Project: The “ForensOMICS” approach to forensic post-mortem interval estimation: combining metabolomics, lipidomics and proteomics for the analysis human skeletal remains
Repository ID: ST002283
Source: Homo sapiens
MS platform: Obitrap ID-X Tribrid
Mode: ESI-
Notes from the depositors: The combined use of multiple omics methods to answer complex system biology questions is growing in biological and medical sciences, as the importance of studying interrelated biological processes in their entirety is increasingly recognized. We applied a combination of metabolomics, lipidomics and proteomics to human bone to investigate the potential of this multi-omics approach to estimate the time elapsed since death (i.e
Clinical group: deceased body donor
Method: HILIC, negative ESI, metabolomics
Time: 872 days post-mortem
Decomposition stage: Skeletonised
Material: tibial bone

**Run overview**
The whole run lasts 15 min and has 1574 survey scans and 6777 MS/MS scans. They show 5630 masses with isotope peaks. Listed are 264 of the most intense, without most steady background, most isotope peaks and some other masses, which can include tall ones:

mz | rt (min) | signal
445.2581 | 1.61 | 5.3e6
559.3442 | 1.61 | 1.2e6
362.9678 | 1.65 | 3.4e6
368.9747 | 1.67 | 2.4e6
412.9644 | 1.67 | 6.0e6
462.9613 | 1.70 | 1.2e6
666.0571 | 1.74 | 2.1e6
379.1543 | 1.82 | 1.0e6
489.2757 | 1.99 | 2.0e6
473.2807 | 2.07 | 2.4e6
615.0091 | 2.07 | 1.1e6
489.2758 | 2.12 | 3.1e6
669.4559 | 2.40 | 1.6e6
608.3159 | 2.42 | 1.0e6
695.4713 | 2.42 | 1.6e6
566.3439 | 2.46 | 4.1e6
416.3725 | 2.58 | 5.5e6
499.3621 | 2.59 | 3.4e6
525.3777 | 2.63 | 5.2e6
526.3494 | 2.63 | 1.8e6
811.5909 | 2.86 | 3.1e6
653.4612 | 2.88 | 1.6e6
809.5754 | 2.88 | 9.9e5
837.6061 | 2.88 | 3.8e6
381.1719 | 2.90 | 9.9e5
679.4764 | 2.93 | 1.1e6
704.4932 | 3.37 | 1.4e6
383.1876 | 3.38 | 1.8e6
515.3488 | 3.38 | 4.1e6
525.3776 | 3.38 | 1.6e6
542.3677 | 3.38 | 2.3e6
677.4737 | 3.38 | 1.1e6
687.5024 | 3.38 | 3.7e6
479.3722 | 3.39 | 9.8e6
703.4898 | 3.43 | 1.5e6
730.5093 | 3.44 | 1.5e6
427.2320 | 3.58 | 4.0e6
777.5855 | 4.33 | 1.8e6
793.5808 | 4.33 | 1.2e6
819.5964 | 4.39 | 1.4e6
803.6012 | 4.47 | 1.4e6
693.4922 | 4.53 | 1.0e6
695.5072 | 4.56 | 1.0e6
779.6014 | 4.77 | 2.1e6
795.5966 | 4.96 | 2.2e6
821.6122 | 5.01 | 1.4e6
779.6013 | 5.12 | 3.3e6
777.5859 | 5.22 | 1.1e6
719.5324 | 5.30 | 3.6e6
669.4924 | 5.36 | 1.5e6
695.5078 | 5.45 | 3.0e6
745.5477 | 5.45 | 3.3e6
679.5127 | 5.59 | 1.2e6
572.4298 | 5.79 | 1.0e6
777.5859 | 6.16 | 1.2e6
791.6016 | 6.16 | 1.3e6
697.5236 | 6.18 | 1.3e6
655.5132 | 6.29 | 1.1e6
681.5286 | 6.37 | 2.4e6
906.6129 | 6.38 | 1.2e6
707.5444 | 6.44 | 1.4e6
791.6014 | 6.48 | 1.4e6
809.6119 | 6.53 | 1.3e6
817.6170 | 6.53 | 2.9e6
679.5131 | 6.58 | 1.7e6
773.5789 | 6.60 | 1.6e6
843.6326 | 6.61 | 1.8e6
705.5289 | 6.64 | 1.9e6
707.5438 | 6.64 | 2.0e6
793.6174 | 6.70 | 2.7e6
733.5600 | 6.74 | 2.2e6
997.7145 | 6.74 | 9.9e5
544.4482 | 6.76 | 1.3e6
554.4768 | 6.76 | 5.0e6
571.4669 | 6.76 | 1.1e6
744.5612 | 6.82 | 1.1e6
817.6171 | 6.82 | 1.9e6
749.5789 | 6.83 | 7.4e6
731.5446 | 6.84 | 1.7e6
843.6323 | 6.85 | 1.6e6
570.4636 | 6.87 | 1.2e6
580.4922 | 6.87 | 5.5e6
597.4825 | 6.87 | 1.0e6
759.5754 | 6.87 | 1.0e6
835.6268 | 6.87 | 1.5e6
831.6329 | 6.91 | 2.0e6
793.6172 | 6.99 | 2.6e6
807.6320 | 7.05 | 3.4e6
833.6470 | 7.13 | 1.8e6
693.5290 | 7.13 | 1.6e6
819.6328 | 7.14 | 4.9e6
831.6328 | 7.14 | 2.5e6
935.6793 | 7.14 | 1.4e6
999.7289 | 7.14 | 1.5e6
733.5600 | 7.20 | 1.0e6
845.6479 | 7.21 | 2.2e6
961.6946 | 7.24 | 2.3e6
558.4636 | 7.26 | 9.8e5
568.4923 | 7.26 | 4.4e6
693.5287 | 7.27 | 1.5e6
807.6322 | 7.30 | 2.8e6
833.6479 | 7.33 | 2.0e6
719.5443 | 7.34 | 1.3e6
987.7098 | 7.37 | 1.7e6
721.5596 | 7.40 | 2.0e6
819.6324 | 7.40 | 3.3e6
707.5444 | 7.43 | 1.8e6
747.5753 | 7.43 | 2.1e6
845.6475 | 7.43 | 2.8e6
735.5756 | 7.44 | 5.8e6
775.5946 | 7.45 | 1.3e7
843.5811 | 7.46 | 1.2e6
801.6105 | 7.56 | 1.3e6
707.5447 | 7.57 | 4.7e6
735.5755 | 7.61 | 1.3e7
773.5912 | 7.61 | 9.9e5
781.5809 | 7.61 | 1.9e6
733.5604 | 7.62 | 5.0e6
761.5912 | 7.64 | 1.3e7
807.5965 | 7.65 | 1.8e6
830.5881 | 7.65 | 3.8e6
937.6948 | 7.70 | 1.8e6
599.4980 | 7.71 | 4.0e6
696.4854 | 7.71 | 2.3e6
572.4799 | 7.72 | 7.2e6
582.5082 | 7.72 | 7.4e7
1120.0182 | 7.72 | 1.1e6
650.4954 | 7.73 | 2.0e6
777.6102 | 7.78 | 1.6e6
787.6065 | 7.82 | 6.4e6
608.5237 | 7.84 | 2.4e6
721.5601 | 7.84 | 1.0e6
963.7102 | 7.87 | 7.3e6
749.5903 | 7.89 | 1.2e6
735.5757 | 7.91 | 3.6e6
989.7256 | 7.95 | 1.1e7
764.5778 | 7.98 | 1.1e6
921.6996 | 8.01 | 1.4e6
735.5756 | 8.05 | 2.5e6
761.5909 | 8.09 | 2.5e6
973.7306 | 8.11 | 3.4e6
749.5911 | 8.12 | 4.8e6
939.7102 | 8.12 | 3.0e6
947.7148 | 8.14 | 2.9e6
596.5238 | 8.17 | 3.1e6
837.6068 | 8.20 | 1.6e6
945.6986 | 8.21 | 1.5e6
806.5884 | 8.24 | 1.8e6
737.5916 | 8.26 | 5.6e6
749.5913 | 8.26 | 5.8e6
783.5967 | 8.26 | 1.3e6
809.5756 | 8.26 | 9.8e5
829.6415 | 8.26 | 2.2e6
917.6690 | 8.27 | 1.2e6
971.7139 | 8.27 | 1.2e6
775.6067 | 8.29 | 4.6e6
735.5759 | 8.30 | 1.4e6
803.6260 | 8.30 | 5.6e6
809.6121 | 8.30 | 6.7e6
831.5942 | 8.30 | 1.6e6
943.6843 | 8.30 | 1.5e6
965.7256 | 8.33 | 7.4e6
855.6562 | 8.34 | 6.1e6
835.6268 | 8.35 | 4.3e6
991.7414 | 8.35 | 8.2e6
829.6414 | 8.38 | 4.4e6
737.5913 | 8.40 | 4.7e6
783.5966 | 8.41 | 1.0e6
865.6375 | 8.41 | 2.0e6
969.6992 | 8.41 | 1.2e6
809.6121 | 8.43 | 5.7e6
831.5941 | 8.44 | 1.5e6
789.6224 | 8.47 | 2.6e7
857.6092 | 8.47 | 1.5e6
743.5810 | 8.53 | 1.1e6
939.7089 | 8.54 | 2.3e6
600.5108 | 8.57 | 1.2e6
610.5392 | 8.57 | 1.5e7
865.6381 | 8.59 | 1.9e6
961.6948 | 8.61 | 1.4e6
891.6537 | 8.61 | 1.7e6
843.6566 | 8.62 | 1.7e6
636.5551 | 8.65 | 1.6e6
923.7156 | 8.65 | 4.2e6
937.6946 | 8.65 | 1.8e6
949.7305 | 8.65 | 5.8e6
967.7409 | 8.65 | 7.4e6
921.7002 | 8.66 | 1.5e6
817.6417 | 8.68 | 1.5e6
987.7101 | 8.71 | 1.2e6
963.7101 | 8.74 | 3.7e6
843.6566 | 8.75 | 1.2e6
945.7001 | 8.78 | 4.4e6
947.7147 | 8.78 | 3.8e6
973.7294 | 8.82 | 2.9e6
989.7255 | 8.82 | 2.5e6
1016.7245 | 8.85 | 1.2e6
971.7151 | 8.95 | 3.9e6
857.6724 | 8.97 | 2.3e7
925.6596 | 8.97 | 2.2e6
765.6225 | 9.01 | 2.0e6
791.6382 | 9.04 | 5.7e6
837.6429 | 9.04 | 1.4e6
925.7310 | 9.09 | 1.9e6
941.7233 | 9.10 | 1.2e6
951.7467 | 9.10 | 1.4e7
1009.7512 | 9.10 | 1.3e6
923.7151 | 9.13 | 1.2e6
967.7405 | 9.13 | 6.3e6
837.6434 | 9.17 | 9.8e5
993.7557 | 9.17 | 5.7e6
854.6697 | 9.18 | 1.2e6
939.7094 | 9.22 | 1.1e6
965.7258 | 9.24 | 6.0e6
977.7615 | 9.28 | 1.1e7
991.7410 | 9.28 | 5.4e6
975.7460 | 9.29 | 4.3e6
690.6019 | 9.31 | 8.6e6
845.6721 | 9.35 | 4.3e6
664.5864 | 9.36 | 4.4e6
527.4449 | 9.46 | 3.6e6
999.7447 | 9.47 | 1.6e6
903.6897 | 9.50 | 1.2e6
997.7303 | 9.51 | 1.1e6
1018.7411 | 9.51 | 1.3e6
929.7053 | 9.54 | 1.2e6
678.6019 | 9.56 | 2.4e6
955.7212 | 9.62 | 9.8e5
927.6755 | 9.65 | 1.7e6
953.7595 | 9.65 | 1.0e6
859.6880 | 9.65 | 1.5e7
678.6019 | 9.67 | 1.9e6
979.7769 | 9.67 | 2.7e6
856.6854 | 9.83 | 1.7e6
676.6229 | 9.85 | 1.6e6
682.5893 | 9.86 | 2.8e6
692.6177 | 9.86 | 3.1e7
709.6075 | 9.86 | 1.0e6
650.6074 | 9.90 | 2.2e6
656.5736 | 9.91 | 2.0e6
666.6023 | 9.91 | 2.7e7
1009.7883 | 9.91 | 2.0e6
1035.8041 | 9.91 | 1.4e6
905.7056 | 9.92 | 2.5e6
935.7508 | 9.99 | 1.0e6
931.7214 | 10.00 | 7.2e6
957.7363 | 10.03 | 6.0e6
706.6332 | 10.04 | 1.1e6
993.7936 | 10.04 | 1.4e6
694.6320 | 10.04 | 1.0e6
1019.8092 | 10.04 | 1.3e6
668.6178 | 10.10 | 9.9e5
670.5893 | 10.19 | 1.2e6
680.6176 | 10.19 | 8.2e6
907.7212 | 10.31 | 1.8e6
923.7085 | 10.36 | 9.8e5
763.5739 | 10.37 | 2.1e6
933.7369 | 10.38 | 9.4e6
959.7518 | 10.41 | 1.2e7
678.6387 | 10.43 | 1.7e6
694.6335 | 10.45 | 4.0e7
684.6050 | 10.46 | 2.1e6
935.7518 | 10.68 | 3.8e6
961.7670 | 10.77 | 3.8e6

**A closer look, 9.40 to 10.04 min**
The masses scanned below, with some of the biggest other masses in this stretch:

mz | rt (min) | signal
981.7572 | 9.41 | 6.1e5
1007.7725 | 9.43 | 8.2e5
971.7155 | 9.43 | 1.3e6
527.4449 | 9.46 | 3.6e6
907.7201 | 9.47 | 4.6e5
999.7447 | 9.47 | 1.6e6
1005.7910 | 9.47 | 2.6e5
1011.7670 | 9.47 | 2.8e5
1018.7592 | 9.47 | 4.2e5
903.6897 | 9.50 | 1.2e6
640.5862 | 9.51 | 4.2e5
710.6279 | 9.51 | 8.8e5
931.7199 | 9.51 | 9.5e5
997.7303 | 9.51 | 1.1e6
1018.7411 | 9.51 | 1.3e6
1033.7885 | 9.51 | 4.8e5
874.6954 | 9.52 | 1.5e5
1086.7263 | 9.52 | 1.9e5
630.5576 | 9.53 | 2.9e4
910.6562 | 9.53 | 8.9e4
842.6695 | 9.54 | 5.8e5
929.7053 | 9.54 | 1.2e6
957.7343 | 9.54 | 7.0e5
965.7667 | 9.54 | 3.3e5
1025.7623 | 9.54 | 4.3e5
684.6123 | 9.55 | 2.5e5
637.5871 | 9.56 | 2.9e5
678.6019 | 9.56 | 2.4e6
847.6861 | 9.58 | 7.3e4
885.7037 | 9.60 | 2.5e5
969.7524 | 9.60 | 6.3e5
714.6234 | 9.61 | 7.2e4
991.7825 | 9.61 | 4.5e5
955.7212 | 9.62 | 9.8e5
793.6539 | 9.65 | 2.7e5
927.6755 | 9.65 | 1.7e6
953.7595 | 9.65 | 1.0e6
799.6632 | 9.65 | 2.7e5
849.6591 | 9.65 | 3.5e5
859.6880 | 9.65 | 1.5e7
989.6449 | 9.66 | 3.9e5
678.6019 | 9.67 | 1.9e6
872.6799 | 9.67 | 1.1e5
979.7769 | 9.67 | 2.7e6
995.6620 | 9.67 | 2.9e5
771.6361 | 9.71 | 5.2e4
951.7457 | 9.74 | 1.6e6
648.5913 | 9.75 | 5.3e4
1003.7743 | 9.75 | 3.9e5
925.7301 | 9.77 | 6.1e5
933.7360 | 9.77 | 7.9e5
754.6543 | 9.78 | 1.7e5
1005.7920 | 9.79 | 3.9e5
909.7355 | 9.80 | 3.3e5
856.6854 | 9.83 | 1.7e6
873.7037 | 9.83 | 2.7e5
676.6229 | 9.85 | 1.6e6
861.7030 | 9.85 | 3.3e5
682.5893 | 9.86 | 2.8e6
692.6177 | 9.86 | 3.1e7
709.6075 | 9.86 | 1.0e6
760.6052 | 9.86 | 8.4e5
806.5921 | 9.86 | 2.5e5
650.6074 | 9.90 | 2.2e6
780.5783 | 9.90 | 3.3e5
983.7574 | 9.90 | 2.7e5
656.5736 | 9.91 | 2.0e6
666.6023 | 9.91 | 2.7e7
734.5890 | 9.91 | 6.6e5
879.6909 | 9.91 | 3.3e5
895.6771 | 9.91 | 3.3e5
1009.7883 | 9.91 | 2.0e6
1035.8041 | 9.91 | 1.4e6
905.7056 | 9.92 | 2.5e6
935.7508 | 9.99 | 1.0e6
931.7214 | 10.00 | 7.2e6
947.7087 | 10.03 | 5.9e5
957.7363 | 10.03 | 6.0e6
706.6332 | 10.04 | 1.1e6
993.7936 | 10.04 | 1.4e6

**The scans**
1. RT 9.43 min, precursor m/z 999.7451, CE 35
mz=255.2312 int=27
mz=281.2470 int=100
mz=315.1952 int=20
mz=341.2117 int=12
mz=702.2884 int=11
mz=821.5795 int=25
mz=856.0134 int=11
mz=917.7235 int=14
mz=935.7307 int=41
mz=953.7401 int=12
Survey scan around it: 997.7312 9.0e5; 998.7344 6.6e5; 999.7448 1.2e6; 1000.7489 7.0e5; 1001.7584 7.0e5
Neutral losses: CH2O2 to 953.7401, CH2O2 + H2O to 935.7307.

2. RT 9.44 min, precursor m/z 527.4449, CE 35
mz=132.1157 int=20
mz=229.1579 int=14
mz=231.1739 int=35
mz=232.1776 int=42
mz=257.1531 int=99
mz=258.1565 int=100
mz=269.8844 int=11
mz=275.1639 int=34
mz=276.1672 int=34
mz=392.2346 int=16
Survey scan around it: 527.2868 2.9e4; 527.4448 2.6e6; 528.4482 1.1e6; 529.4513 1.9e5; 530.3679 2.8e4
Likely formula C35H60O3 ([M-H]-, ion C35H59O3-). Some main peaks are unassigned, so the spectrum may be mixed.

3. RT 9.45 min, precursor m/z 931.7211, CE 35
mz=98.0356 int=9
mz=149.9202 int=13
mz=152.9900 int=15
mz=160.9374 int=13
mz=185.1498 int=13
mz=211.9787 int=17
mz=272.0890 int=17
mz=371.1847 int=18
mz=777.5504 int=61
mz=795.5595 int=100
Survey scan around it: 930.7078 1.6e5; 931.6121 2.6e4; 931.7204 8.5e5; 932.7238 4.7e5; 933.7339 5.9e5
Ion formula probably C56H99O10-. Another ion of the same compound would help confirm this. Some main peaks are unassigned, so the spectrum may be mixed.

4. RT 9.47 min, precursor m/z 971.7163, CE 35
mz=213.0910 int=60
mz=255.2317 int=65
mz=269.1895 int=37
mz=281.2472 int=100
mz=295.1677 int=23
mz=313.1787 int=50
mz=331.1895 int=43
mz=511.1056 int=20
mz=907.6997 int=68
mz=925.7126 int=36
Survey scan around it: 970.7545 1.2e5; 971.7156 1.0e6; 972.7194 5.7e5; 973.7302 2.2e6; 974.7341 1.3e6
Neutral losses: CH2O2 to 925.7126, CH2O2 + H2O to 907.6997. Ion formula probably C56H100NaO11-. Another ion of the same compound would help confirm this.

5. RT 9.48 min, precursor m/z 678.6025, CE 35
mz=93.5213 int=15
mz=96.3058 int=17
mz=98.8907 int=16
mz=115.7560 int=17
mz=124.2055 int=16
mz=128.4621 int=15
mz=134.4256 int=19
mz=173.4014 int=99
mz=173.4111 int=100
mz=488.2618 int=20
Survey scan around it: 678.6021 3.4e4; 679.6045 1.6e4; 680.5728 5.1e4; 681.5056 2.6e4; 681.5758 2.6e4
Ion formula probably C42H80NO5-. This scan alone may not settle the call. Some main peaks are unassigned, so the spectrum may be mixed.

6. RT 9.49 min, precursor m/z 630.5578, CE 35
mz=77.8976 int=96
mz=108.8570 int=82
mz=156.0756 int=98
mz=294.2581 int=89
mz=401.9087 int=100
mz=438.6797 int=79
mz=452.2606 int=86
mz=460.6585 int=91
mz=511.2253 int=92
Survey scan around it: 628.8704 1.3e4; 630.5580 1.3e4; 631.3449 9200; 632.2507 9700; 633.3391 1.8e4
Ion formula probably C38H77ClNO3-. Another ion of the same compound would help confirm this. Some main peaks are unassigned, so the spectrum may be mixed.

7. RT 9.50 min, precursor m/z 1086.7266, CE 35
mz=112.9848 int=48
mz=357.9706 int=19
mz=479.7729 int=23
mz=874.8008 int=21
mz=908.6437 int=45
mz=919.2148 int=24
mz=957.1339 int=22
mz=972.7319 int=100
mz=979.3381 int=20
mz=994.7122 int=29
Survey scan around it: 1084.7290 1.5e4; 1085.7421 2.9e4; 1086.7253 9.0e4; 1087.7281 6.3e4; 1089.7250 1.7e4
Ion formula probably C56H105NNaO17-. Another ion of the same compound would help confirm this.

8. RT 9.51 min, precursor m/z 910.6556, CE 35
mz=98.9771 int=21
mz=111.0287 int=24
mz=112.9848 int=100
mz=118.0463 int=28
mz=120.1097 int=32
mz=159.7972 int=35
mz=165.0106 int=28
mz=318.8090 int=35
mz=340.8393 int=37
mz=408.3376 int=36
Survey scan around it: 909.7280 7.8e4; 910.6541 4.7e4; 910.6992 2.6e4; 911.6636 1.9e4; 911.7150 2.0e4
Ion formula probably C49H93NNaO12-. Another ion of the same compound would help confirm this. Some main peaks are unassigned, so the spectrum may be mixed.

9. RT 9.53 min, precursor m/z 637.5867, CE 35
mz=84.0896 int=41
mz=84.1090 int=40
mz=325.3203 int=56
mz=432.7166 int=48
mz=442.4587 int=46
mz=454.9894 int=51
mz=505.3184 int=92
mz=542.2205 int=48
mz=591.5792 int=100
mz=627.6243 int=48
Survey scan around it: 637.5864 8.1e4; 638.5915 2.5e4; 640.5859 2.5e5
Neutral losses: CH2O2 to 591.5792. Ion formula probably C39H77N2O4-. Some main peaks are unassigned, so the spectrum may be mixed.

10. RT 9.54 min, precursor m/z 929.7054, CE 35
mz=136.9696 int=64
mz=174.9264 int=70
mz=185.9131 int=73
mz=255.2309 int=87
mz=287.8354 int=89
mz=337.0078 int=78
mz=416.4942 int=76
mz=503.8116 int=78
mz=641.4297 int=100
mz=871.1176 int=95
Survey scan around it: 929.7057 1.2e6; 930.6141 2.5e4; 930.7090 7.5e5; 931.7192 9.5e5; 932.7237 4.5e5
Ion formula probably C56H97O10-. Another ion of the same compound would help confirm this. Some main peaks are unassigned, so the spectrum may be mixed.

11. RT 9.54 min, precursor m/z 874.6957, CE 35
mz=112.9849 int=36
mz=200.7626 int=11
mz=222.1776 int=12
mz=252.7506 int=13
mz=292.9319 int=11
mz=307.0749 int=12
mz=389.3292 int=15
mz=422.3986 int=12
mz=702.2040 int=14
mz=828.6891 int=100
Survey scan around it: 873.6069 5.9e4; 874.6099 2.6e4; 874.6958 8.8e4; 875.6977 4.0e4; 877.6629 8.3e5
Neutral losses: CH2O2 to 828.6891. Ion formula probably C49H96NO11-. This scan alone may not settle the call.

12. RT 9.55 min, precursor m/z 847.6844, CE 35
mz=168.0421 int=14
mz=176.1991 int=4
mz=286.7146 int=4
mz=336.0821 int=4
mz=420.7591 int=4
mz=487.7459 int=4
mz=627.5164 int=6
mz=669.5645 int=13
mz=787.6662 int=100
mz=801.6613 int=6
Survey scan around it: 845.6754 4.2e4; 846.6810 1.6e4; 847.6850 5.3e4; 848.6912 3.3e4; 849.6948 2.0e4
Neutral losses: C2H4O2 to 787.6662. Tentatively the lipid SM 41:0;O2 (C46H95N2O6P, [M+HCOO]-).

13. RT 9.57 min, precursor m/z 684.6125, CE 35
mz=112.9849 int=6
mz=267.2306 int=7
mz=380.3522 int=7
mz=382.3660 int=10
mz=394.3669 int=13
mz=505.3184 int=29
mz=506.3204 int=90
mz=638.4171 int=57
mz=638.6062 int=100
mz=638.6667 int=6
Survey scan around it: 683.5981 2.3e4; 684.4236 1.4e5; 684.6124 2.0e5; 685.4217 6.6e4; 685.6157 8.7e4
Neutral losses: CH2O2 to 638.6062. The ion is C41H82NO6-. Some main peaks are unassigned, so the spectrum may be mixed.

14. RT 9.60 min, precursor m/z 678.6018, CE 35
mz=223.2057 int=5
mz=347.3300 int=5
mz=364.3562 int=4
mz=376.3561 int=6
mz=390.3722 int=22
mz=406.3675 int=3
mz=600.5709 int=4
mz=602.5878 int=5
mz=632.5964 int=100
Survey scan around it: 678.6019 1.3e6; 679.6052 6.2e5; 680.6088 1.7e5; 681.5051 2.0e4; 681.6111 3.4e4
The ion is C42H80NO5-. Likely class: Sphingolipids.

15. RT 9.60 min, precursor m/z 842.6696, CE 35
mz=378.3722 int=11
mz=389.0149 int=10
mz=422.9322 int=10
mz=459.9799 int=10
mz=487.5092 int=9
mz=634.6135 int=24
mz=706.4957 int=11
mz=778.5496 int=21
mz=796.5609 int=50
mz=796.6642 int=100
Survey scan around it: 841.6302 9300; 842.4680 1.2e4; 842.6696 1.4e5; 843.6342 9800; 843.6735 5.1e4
The ion is C48H92NO10-.

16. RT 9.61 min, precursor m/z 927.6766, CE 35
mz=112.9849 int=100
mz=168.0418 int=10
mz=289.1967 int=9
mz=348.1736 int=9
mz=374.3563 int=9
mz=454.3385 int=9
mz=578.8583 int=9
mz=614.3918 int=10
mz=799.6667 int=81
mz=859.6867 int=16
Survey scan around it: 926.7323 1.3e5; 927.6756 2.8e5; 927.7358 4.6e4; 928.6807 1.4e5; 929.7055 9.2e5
The ion is C49H97N2NaO10P-. Another ion of the same compound would help confirm this.

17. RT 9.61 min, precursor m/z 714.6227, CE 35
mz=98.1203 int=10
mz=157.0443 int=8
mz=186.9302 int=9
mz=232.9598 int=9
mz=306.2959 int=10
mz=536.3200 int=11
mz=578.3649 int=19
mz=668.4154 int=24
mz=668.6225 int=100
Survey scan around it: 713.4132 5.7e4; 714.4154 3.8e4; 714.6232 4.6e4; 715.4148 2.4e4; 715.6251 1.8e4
Tentatively the lipid Cer 41:0;O4 (C41H83NO5, [M+HCOO]-).

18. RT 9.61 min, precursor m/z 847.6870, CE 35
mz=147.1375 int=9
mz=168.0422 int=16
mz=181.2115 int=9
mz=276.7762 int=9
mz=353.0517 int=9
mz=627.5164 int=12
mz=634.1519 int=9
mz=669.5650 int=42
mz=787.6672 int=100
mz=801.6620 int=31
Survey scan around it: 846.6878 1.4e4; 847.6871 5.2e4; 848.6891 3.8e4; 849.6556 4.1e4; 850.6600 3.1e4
SM 41:0;O2, C46H95N2O6P, [M+HCOO]-; sphingomyelin by its class-specific fragments.

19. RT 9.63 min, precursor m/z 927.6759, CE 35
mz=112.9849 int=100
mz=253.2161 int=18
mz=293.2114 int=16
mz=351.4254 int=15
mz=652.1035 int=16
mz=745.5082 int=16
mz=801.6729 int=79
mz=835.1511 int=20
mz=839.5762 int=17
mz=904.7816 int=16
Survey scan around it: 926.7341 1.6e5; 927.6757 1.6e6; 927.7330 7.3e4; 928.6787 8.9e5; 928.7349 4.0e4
The ion is C49H97N2NaO10P-. Another ion of the same compound would help confirm this.

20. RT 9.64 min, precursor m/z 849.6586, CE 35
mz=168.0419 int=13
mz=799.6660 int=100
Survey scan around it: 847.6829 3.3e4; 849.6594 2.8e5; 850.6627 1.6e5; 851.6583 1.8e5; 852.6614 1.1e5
Tentatively the lipid SM 42:1;O2 (C47H95N2O6P, [M+Cl]-). This scan alone may not settle the call.

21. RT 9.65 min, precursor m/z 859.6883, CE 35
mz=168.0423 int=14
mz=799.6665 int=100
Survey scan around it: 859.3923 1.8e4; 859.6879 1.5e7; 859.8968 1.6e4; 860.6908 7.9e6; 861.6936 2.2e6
Comes out with scan 20, and the two masses fit one molecule, C47H95N2O6P, as [M+Cl]- there and [M+HCOO]- here. The ion is then C48H96N2O8P-.

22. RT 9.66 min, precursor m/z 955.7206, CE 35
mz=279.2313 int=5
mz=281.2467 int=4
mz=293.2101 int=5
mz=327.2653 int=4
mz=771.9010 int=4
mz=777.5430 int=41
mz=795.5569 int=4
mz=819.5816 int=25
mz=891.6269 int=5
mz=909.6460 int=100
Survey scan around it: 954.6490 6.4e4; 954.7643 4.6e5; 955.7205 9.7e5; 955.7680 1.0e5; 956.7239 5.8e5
Ion formula probably C56H100NaO10-. Another ion of the same compound would help confirm this. Some main peaks are unassigned, so the spectrum may be mixed.

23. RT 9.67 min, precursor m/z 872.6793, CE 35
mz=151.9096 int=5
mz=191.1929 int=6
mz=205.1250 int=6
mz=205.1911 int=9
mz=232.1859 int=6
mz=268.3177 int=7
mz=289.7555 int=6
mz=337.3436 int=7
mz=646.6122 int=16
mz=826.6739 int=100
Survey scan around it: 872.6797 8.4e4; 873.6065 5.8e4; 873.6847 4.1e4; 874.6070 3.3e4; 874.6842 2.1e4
Neutral losses: CH2O2 to 826.6739. Ion formula probably C49H94NO11-. This scan alone may not settle the call.

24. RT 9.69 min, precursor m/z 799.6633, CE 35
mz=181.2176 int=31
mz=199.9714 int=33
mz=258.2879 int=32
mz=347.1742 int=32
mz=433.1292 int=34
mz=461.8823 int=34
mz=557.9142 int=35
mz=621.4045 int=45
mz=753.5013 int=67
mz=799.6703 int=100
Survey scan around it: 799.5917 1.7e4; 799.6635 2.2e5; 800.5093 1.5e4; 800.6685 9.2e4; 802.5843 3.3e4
Comes out with scan 20, whose fragments include this mass, so it may be a piece formed before the scan. Without that clue: Ion formula probably C46H92N2O6P-. Another ion of the same compound would help confirm this. Some main peaks are unassigned, so the spectrum may be mixed.

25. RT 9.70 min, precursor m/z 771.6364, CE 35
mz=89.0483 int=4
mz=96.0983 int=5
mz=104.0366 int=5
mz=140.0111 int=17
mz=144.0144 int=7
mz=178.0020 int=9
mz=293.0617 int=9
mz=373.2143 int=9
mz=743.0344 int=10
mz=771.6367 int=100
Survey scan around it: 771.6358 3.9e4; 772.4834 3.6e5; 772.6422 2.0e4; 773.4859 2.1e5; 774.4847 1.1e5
Tentatively the lipid PE-Cer 42:1;O2 (C44H89N2O6P, [M-H]-).

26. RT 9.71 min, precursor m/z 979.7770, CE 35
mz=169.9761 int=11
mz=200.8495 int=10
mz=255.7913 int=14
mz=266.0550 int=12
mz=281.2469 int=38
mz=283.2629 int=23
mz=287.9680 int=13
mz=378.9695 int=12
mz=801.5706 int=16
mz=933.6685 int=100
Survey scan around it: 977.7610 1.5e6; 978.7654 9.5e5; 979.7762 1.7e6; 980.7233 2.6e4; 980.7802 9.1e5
Ion formula probably C65H103O6-. Some main peaks are unassigned, so the spectrum may be mixed.

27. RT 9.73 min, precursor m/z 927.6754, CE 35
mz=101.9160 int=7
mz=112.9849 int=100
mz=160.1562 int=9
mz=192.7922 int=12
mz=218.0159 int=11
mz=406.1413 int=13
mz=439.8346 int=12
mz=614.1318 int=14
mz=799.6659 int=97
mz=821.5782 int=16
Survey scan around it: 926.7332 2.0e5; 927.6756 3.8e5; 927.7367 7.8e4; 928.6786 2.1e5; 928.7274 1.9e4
Comes out with scan 20, and together they fit one molecule, C47H95N2O6P, as [M+Cl]- there and [M+CF3COO]- here. Going by this scan only: The ion is C49H97N2NaO10P-. Another ion of the same compound would help confirm this.

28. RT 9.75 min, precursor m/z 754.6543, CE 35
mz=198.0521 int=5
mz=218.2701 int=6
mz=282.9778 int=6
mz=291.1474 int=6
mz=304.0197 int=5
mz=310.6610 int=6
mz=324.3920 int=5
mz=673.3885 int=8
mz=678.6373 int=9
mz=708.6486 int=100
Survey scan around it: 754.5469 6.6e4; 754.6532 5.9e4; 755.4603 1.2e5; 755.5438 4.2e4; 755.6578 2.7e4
The ion is C45H88NO7-.

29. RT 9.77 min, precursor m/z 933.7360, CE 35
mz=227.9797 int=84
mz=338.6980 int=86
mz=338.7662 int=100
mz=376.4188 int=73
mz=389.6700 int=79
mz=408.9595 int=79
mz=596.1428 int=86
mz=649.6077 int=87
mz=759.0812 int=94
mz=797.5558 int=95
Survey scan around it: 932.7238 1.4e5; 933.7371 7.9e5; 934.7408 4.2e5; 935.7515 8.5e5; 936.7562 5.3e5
Ion formula probably C56H101O10-. This scan alone may not settle the call. Some main peaks are unassigned, so the spectrum may be mixed.

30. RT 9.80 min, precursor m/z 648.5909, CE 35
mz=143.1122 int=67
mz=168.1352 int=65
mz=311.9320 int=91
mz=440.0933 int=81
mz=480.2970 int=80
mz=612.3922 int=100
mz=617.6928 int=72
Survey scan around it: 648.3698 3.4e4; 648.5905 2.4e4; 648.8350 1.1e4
Ion formula probably C41H78NO4-. Another ion of the same compound would help confirm this. Some main peaks are unassigned, so the spectrum may be mixed. The spectrum may be mixed.

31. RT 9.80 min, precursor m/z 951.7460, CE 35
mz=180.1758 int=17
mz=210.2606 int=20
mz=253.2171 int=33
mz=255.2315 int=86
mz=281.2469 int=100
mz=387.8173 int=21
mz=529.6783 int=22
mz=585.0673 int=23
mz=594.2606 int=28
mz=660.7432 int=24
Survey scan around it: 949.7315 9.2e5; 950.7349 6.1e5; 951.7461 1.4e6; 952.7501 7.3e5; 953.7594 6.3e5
Ion formula probably C63H99O6-.

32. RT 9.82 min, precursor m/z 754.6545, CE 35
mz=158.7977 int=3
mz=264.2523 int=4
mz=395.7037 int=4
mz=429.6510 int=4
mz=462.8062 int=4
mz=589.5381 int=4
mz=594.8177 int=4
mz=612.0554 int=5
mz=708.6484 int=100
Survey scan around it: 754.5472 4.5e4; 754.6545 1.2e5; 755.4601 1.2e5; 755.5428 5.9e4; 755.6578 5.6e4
Neutral losses: CH2O2 to 708.6484. Ion formula probably C45H88NO7-.

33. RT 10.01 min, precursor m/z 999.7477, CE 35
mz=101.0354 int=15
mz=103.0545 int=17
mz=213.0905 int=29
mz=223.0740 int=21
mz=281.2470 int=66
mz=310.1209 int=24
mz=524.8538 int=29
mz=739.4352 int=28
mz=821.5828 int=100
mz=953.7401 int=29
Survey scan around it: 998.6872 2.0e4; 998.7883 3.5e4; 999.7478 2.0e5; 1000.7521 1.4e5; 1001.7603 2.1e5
Neutral losses: CH2O2 to 953.7401. Ion formula probably C65H100NaO6-. Another ion of the same compound would help confirm this.

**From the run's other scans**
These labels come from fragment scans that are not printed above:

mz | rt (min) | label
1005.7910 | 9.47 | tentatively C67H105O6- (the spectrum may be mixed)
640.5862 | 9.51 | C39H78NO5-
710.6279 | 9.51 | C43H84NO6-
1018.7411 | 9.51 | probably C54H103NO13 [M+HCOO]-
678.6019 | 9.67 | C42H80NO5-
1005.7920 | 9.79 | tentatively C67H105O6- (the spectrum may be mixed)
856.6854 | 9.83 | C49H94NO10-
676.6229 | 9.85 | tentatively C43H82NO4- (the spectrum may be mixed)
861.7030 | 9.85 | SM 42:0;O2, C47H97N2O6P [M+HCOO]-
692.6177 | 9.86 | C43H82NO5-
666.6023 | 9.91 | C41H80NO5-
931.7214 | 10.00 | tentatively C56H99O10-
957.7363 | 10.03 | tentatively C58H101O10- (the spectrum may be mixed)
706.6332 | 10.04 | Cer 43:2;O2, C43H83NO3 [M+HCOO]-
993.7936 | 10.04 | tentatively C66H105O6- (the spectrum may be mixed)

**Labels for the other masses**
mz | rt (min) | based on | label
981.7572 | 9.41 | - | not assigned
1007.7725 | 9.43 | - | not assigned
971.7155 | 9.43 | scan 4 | tentatively C56H100NaO11-
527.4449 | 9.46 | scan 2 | probably C35H60O3 [M-H]- (the spectrum may be mixed)
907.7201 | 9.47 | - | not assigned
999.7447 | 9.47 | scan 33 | tentatively C65H100NaO6-
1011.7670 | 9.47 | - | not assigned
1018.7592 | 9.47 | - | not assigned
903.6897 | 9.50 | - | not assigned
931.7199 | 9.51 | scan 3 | tentatively C56H99O10- (the spectrum may be mixed)
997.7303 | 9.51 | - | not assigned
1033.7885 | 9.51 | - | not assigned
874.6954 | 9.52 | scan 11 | tentatively C49H96NO11-
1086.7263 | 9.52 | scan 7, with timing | probably [M+HCOO+HCOONa]- of the molecule that gives 1018.7411 (C54H103NO13)
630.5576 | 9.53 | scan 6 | tentatively C38H77ClNO3- (the spectrum may be mixed)
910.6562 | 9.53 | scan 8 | tentatively C49H93NNaO12- (the spectrum may be mixed)
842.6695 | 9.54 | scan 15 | C48H92NO10-
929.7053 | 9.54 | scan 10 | tentatively C56H97O10- (the spectrum may be mixed)
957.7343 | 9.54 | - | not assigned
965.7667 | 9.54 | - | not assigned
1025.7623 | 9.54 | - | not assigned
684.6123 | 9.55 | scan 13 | probably C41H82NO6- (the spectrum may be mixed)
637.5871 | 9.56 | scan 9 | tentatively C39H77N2O4- (the spectrum may be mixed)
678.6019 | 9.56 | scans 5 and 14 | tentatively C42H80NO5- (the spectrum may be mixed)
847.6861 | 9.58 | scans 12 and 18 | SM 41:0;O2, C46H95N2O6P [M+HCOO]-
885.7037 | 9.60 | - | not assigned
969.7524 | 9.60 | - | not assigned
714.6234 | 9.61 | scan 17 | tentatively Cer 41:0;O4, C41H83NO5 [M+HCOO]-
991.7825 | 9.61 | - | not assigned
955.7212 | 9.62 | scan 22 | tentatively C56H100NaO10- (the spectrum may be mixed)
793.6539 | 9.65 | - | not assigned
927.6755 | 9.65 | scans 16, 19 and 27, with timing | probably C49H97N2NaO10P-, though it may just be [M+CF3COO]- of the molecule that gives 849.6591 (tentatively SM 42:1;O2)
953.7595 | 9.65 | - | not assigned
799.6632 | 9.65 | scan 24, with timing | C46H92N2O6P-, probably an in-source fragment of the molecule that gives 849.6591 (tentatively SM 42:1;O2)
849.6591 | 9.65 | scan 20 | tentatively SM 42:1;O2, C47H95N2O6P [M+Cl]-
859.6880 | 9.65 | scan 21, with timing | probably [M+HCOO]- of the molecule that gives 849.6591 (tentatively SM 42:1;O2)
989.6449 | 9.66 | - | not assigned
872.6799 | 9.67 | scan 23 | tentatively C49H94NO11-
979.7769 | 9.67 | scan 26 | tentatively C65H103O6- (the spectrum may be mixed)
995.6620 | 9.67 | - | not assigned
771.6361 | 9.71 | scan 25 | tentatively PE-Cer 42:1;O2, C44H89N2O6P [M-H]-
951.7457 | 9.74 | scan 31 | tentatively C63H99O6-
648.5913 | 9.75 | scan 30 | tentatively C41H78NO4- (the spectrum may be mixed)
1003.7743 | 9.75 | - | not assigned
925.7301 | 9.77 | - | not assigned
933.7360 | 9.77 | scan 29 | tentatively C56H101O10- (the spectrum may be mixed)
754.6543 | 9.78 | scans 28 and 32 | C45H88NO7-
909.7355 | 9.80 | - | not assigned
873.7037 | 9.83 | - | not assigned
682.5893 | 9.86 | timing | probably [M+Cl]- of the molecule that gives 692.6177 (C42H81NO3)
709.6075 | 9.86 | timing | probably [M+NO3]- of the molecule that gives 692.6177 (C42H81NO3)
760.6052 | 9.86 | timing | probably [M+HCOO+HCOONa]- of the molecule that gives 692.6177 (C42H81NO3)
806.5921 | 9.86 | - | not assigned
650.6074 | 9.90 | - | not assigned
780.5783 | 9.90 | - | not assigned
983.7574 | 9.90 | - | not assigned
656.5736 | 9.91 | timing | probably [M+Cl]- of the molecule that gives 666.6023 (C40H79NO3)
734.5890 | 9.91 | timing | probably [M+HCOO+HCOONa]- of the molecule that gives 666.6023 (C40H79NO3)
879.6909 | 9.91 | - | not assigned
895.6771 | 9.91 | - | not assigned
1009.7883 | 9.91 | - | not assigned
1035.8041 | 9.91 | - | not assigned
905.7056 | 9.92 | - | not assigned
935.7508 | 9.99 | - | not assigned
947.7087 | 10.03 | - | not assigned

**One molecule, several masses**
- At 9.51 min, 2 masses probably come from one molecule, C54H103NO13: 1018.7411 [M+HCOO]- and 1086.7263 [M+HCOO+HCOONa]-.
- At 9.65 min, 3 masses probably come from one molecule, tentatively SM 42:1;O2 (C47H95N2O6P): 849.6591 [M+Cl]-, 859.6880 [M+HCOO]- and 799.6632 fragment.
- At 9.86 min, 4 masses probably come from one molecule, C42H81NO3: 692.6177 [M+HCOO]-, 682.5893 [M+Cl]-, 709.6075 [M+NO3]- and 760.6052 [M+HCOO+HCOONa]-.
- At 9.91 min, 3 masses probably come from one molecule, C40H79NO3: 666.6023 [M+HCOO]-, 656.5736 [M+Cl]- and 734.5890 [M+HCOO+HCOONa]-.